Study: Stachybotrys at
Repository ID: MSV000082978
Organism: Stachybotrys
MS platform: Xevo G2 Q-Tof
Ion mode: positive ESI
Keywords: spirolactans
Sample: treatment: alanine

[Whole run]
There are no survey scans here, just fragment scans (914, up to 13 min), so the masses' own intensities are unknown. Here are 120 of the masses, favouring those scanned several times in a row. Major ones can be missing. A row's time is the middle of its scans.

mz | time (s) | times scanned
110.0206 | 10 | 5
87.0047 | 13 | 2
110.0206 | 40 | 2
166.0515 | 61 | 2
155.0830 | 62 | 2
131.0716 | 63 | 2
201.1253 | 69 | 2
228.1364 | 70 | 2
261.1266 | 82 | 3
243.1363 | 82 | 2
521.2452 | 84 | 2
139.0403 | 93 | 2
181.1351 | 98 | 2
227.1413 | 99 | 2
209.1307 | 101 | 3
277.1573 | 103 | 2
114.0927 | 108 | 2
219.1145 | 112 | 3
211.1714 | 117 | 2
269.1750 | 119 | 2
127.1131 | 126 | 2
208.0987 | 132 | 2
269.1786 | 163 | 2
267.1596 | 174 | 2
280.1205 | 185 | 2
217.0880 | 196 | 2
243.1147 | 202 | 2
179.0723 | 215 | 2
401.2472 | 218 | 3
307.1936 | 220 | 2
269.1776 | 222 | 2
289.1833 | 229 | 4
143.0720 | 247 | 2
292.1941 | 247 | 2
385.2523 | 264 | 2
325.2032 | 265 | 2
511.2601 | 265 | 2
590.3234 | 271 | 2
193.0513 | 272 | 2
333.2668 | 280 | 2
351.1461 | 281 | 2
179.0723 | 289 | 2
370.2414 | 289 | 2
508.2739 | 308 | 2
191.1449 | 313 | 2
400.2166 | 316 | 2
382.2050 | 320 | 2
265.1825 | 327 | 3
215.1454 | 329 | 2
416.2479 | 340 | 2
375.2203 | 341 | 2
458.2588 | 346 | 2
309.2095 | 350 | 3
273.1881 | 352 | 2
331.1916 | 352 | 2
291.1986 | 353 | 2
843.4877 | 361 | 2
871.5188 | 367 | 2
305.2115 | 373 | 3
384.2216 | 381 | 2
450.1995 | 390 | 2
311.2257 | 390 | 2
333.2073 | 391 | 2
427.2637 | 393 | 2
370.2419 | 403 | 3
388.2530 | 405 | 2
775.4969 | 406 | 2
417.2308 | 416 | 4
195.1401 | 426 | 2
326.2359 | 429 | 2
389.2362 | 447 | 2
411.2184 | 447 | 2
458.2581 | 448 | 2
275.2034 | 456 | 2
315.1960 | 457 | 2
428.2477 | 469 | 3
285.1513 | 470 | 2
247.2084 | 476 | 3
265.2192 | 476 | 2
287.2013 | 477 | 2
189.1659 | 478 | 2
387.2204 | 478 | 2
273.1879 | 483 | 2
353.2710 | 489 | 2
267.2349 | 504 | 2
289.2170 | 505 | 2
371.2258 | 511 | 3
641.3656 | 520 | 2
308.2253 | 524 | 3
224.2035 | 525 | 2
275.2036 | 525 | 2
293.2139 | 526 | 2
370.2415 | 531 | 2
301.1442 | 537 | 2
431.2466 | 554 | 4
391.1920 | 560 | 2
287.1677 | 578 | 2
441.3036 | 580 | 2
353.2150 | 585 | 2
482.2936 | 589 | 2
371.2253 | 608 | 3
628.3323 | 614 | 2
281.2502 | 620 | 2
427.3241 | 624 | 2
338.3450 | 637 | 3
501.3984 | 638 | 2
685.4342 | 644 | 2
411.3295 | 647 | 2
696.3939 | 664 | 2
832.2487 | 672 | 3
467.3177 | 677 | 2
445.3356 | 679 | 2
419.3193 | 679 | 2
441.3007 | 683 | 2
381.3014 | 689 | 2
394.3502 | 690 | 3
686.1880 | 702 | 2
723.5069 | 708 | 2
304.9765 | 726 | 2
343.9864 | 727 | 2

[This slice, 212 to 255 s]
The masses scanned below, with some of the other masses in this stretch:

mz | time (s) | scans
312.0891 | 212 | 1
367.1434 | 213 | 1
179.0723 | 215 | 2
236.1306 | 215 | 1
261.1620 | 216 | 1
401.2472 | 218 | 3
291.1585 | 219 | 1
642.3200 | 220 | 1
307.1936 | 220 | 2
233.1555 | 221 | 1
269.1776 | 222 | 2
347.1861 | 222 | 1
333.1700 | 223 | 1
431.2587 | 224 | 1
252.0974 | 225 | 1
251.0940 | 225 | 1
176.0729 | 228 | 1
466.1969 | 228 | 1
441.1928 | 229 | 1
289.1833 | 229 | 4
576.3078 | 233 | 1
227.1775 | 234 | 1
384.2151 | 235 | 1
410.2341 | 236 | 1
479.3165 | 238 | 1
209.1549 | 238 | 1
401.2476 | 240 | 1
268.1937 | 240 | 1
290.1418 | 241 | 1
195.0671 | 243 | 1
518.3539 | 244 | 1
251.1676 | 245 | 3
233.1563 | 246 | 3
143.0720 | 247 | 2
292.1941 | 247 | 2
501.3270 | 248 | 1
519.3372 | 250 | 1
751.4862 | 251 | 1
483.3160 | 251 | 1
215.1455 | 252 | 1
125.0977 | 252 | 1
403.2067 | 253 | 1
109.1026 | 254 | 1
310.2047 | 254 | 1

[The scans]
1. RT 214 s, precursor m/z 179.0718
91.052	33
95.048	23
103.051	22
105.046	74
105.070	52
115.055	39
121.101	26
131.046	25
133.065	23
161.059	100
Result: Ion C10H11O3+, likely [M+H]+ of C10H10O3; structure open. Some main peaks are unassigned, so the spectrum may be mixed.

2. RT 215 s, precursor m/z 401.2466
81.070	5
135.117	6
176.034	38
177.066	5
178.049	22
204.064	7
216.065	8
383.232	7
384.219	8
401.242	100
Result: Ion C23H33N2O4+, likely [M+H]+ of C23H32N2O4; structure open.
Assigned peaks: 401.242: C23H33N2O4+ precursor; 383.232: C23H31N2O3+ (loss of H2O); 216.065: C12H10NO3+; 204.064: C11H10NO3+; 178.049: C9H8NO3+; 177.066: C9H9N2O2+; 176.034: C9H6NO3+; 135.117: C10H15+; 81.070: C6H9+

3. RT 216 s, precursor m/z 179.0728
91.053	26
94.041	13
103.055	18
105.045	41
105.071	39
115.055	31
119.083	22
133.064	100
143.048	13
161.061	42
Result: The ion is C10H11O3+.

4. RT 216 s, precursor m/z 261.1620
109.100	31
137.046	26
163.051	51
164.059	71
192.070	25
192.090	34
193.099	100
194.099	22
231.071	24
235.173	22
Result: Ion C15H21N2O2+, likely [M+H]+ of C15H20N2O2; structure open.

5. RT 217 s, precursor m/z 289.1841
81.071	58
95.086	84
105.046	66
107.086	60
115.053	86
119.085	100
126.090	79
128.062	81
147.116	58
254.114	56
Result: Ion formula probably C18H25O3+. This scan alone may not settle the call. Some main peaks are unassigned, so the spectrum may be mixed.

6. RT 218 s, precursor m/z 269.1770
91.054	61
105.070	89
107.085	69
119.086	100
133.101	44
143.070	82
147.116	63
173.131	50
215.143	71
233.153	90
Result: The ion is C15H25O4+.
Assigned peaks: 233.153: C15H21O2+ (loss of 2 H2O); 215.143: C15H19O+ (loss of 3 H2O); 173.131: C13H17+; 147.116: C11H15+; 143.070: C7H11O3+; 133.101: C10H13+; 119.086: C9H11+; 107.085: C8H11+; 105.070: C8H9+; 91.054: C7H7+

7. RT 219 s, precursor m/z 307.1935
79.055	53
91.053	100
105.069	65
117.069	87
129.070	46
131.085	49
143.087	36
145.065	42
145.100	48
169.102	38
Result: Level 4: C18H26O4 | [M+H]+.
Assigned peaks: 145.100: C11H13+; 145.065: C10H9O+; 131.085: C10H11+; 129.070: C10H9+; 117.069: C9H9+; 105.069: C8H9+; 91.053: C7H7+; 79.055: C6H7+

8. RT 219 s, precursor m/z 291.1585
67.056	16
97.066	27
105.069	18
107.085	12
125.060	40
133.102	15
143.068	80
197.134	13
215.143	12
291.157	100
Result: The ion is C15H24NaO4+. This ion alone may not settle the call.
Assigned peaks: 291.157: C15H24NaO4+ precursor; 215.143: C15H19O+; 143.068: C5H12NaO3+; 125.060: C7H9O2+; 107.085: C8H11+; 105.069: C8H9+

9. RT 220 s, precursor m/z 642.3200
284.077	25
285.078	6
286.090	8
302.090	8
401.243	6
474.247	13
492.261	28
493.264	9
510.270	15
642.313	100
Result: Ion formula probably C31H48NO13+. This scan alone may not settle the call.
Assigned peaks: 642.313: C31H48NO13+ precursor; 510.270: C26H40NO9+; 474.247: C26H36NO7+; 286.090: C12H16NO7+; 284.077: C12H14NO7+

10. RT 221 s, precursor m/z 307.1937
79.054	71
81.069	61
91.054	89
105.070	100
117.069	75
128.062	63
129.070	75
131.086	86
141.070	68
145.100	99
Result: Ion C18H27O4+, likely [M+H]+ of C18H26O4; structure open.
Assigned peaks: 145.100: C11H13+; 141.070: C11H9+; 131.086: C10H11+; 129.070: C10H9+; 128.062: C10H8+•; 117.069: C9H9+; 105.070: C8H9+; 91.054: C7H7+; 81.069: C6H9+; 79.054: C6H7+

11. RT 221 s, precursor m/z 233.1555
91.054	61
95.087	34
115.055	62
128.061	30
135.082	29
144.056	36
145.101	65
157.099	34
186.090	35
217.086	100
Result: The ion is C15H21O2+.

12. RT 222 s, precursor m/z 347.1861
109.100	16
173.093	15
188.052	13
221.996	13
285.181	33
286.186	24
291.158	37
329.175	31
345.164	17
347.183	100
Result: Ion formula probably C18H28NaO5+.

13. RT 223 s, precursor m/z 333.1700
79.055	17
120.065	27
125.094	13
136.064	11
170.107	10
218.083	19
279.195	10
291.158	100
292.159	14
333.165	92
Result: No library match. No formula scored well. By mass alone: 120.065 C4H10NO3+, 79.055 C6H7+.

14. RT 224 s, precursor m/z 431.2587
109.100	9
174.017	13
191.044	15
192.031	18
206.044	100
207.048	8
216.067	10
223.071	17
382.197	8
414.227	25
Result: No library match. No formula scored well. Precursor loses NH3 to 414.227.

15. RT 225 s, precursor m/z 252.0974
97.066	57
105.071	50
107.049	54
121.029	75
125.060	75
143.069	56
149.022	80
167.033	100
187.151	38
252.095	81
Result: Ion formula probably C13H15O5+. What was isolated is the M+1 isotope of that ion.

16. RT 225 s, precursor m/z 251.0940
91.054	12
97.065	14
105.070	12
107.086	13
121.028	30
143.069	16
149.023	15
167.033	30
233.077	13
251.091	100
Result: Ion formula probably C13H15O5+.
Assigned peaks: 251.091: C13H15O5+ precursor; 167.033: C8H7O4+ (loss of C5H8O); 149.023: C8H5O3+; 143.069: C7H11O3+; 121.028: C7H5O2+; 107.086: C8H11+; 105.070: C8H9+; 97.065: C6H9O+; 91.054: C7H7+

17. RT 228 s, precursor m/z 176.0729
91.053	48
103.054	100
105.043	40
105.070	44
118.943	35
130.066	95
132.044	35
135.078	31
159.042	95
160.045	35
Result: Ion C10H10NO2+, likely [M+H]+ of C10H9NO2; structure open.

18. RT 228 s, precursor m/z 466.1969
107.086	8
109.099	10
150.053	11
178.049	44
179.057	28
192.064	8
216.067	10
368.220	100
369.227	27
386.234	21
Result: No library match. No formula scored well. Precursor loses SO3 to 386.234.

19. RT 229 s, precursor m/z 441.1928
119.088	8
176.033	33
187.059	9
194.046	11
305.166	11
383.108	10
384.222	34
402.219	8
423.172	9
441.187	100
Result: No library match. No formula scored well.

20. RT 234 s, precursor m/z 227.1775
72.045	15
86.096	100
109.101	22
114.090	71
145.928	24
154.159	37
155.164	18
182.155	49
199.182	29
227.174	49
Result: The ion is C12H23N2O2+.
Assigned peaks: 227.174: C12H23N2O2+ precursor; 154.159: C10H20N+ (loss of C2H3NO2); 114.090: C6H12NO+; 109.101: C8H13+; 86.096: C5H12N+; 72.045: C3H6NO+

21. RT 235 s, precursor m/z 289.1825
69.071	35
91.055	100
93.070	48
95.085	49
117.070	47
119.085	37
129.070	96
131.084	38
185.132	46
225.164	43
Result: The ion is C18H25O3+.
Assigned peaks: 225.164: C17H21+ (loss of CH2O2 + H2O); 185.132: C14H17+; 131.084: C10H11+; 129.070: C10H9+; 119.085: C9H11+; 117.070: C9H9+; 95.085: C7H11+; 93.070: C7H9+; 91.055: C7H7+; 69.071: C5H9+

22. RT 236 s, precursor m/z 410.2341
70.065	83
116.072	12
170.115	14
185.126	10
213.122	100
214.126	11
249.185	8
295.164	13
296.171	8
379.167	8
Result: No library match. No formula scored well. By mass alone: 70.065 C4H8N+.

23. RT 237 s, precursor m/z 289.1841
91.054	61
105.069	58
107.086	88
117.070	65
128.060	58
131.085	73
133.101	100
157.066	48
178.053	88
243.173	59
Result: Ion formula probably C18H25O3+.

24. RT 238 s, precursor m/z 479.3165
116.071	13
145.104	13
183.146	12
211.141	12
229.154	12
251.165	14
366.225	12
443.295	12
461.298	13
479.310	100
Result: Ion formula probably C26H43N2O6+.
Assigned peaks: 479.310: C26H43N2O6+ precursor; 461.298: C26H41N2O5+ (loss of H2O); 366.225: C20H32NO5+; 251.165: C15H23O3+; 229.154: C11H21N2O3+; 116.071: C5H10NO2+

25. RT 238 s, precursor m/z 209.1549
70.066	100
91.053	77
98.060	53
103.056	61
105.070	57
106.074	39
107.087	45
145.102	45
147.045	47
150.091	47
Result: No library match. No formula scored well. By mass alone: 105.070 C8H9+.

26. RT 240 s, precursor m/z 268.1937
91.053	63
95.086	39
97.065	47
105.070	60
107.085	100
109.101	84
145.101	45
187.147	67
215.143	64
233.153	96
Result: The ion is C15H26NO3+.
Assigned peaks: 233.153: C15H21O2+ (loss of H2O + NH3); 215.143: C15H19O+ (loss of 2 H2O + NH3); 187.147: C14H19+; 145.101: C11H13+; 109.101: C8H13+; 107.085: C8H11+; 105.070: C8H9+; 97.065: C6H9O+; 95.086: C7H11+; 91.053: C7H7+

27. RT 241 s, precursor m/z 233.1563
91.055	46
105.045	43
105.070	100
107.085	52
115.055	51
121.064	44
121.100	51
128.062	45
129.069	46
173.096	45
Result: The ion is C15H21O2+.
Assigned peaks: 173.096: C12H13O+ (loss of C3H8O); 129.069: C10H9+; 128.062: C10H8+•; 121.100: C9H13+; 121.064: C8H9O+; 115.055: C9H7+; 107.085: C8H11+; 105.070: C8H9+; 91.055: C7H7+

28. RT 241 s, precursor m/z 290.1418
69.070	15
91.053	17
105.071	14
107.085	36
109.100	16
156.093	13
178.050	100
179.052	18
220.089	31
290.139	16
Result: Ion C16H20NO4+, likely [M+H]+ of C16H19NO4; structure open.
Assigned peaks: 290.139: C16H20NO4+ precursor; 220.089: C16H12O+•; 178.050: C9H8NO3+; 156.093: C12H12+•; 109.100: C8H13+; 107.085: C8H11+; 91.053: C7H7+; 69.070: C5H9+

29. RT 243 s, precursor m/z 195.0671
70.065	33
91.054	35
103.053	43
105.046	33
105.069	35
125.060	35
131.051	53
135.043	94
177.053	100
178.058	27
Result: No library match. No formula scored well. Precursor loses H2O to 177.053, C2H4O2 to 135.043. By mass alone: 125.060 C7H9O2+, 105.069 C8H9+, 91.054 C7H7+.

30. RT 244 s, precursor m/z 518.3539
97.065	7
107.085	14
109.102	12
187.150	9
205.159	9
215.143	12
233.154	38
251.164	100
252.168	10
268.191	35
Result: Ion formula probably C30H48NO6+.
Assigned peaks: 268.191: C15H26NO3+; 251.164: C15H23O3+; 233.154: C15H21O2+; 215.143: C15H19O+; 205.159: C14H21O+; 109.102: C8H13+; 107.085: C8H11+; 97.065: C6H9O+

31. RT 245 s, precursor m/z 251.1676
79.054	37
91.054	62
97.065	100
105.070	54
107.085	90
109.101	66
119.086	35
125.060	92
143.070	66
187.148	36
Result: The ion is C15H23O3+.
Assigned peaks: 187.148: C14H19+ (loss of CH2O2 + H2O); 143.070: C7H11O3+; 125.060: C7H9O2+; 119.086: C9H11+; 109.101: C8H13+; 107.085: C8H11+; 105.070: C8H9+; 97.065: C6H9O+; 91.054: C7H7+; 79.054: C6H7+

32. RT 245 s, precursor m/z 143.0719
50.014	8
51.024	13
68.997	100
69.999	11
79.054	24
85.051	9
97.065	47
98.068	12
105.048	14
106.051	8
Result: Ion C7H11O3+, likely [M+H]+ of C7H10O3; structure open.
Assigned peaks: 97.065: C6H9O+ (loss of CH2O2); 79.054: C6H7+ (loss of CH2O2 + H2O); 68.997: C3HO2+ (loss of C4H10O); 51.024: C4H3+ (loss of C3H8O3)

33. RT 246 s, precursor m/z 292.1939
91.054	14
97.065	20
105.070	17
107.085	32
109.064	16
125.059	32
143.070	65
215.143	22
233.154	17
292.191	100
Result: The ion is C17H26NO3+.
Assigned peaks: 292.191: C17H26NO3+ precursor; 233.154: C15H21O2+ (loss of C2H5NO); 215.143: C15H19O+ (loss of C2H7NO2); 143.070: C7H11O3+; 125.059: C7H9O2+; 109.064: C7H9O+; 107.085: C8H11+; 105.070: C8H9+; 97.065: C6H9O+; 91.054: C7H7+

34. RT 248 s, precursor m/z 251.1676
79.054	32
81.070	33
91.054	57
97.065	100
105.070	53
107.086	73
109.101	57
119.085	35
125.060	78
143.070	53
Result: The ion is C15H23O3+.
Assigned peaks: 143.070: C7H11O3+; 125.060: C7H9O2+; 119.085: C9H11+; 109.101: C8H13+; 107.086: C8H11+; 105.070: C8H9+; 97.065: C6H9O+; 91.054: C7H7+; 81.070: C6H9+; 79.054: C6H7+

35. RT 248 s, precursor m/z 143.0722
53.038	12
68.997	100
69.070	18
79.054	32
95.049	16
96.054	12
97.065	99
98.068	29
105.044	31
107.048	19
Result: Ion C7H11O3+, likely [M+H]+ of C7H10O3; structure open.
Assigned peaks: 97.065: C6H9O+ (loss of CH2O2); 95.049: C6H7O+ (loss of CH4O2); 79.054: C6H7+ (loss of CH2O2 + H2O); 69.070: C5H9+ (loss of C2H2O3); 68.997: C3HO2+ (loss of C4H10O); 53.038: C4H5+ (loss of C3H6O3)

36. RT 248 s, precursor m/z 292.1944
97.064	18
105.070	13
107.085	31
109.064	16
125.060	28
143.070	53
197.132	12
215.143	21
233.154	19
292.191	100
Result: The ion is C17H26NO3+.
Assigned peaks: 292.191: C17H26NO3+ precursor; 233.154: C15H21O2+ (loss of C2H5NO); 215.143: C15H19O+ (loss of C2H7NO2); 197.132: C15H17+; 143.070: C7H11O3+; 125.060: C7H9O2+; 109.064: C7H9O+; 107.085: C8H11+; 105.070: C8H9+; 97.064: C6H9O+

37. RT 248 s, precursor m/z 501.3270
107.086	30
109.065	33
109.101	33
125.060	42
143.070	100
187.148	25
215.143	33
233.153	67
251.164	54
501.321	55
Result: Ion formula probably C30H45O6+.
Assigned peaks: 501.321: C30H45O6+ precursor; 251.164: C15H23O3+; 233.153: C15H21O2+; 215.143: C15H19O+; 187.148: C14H19+; 143.070: C7H11O3+; 125.060: C7H9O2+; 109.101: C8H13+; 109.065: C7H9O+; 107.086: C8H11+

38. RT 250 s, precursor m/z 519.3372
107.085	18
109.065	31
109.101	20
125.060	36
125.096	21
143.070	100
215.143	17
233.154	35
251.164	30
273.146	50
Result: Ion formula probably C30H47O7+. This ion alone may not settle the call.
Assigned peaks: 273.146: C17H21O3+; 251.164: C15H23O3+; 233.154: C15H21O2+; 215.143: C15H19O+; 143.070: C7H11O3+; 125.096: C8H13O+; 125.060: C7H9O2+; 109.101: C8H13+; 109.065: C7H9O+; 107.085: C8H11+

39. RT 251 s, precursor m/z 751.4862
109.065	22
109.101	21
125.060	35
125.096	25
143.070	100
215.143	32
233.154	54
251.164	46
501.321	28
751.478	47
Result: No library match. No formula scored well. By mass alone: 109.101 C8H13+, 109.065 C7H9O+.

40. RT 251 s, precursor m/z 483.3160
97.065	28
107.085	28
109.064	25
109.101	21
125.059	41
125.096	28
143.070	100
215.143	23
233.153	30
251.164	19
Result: Ion formula probably C30H43O5+. This ion alone may not settle the call.
Assigned peaks: 251.164: C15H23O3+; 233.153: C15H21O2+; 215.143: C15H19O+; 143.070: C7H11O3+; 125.096: C8H13O+; 125.059: C7H9O2+; 109.101: C8H13+; 109.064: C7H9O+; 107.085: C8H11+; 97.065: C6H9O+

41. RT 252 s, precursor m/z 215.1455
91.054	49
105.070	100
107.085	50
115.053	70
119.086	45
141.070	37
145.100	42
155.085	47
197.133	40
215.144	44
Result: The ion is C15H19O+.
Assigned peaks: 215.144: C15H19O+ precursor; 197.133: C15H17+ (loss of H2O); 155.085: C12H11+ (loss of C3H8O); 145.100: C11H13+ (loss of C4H6O); 141.070: C11H9+ (loss of C4H10O); 119.086: C9H11+ (loss of C6H8O); 115.053: C9H7+; 107.085: C8H11+; 105.070: C8H9+; 91.054: C7H7+

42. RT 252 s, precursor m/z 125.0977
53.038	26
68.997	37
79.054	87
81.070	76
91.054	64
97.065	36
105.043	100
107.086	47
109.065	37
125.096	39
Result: The ion is C8H13O+.
Assigned peaks: 125.096: C8H13O+ precursor; 109.065: C7H9O+ (loss of CH4); 107.086: C8H11+ (loss of H2O); 97.065: C6H9O+ (loss of C2H4); 91.054: C7H7+; 81.070: C6H9+ (loss of C2H4O); 79.054: C6H7+ (loss of C2H6O); 53.038: C4H5+ (loss of C4H8O)

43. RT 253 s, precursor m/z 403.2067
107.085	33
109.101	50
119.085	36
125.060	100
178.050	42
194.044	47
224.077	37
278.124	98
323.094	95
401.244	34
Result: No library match. No formula scored well. By mass alone: 125.060 C7H9O2+, 119.085 C9H11+, 109.101 C8H13+, 107.085 C8H11+.

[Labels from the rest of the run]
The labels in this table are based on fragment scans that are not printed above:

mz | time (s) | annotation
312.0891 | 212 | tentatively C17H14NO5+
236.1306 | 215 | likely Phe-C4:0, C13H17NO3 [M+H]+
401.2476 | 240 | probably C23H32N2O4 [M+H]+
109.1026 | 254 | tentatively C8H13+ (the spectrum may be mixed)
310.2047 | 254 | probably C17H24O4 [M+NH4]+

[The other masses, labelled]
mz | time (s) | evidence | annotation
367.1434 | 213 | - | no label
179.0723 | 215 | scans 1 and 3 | probably C10H10O3 [M+H]+ (the spectrum may be mixed)
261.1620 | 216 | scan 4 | probably C15H20N2O2 [M+H]+
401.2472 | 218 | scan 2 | probably C23H32N2O4 [M+H]+
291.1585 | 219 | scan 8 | probably C15H24NaO4+
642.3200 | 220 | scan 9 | tentatively C31H48NO13+
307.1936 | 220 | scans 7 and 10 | probably C18H26O4 [M+H]+
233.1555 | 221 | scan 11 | probably C15H21O2+
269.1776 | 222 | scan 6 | C15H25O4+
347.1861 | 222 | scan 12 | tentatively C18H28NaO5+
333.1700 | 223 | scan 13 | no label
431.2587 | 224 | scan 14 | no label
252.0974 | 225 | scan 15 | perhaps an isotope peak of C13H15O5+
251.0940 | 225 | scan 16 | tentatively C13H15O5+
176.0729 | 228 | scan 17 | probably C10H9NO2 [M+H]+
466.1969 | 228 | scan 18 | no label
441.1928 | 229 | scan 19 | no label
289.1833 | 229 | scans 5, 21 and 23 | tentatively C18H25O3+ (the spectrum may be mixed)
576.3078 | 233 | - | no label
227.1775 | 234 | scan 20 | C12H23N2O2+
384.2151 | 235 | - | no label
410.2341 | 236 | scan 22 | no label
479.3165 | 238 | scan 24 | tentatively C26H43N2O6+
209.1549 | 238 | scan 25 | no label
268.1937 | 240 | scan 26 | C15H26NO3+
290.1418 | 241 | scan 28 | probably C16H19NO4 [M+H]+
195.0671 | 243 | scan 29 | no label
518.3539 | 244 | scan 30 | tentatively C30H48NO6+
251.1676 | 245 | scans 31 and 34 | C15H23O3+
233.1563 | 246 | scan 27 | C15H21O2+
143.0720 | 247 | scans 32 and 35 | probably C7H10O3 [M+H]+
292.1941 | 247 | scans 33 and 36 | C17H26NO3+
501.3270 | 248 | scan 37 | tentatively C30H45O6+
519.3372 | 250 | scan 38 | tentatively C30H47O7+
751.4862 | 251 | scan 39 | no label
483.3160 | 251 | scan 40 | tentatively C30H43O5+
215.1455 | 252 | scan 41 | C15H19O+
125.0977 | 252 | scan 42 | C8H13O+
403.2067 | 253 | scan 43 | no label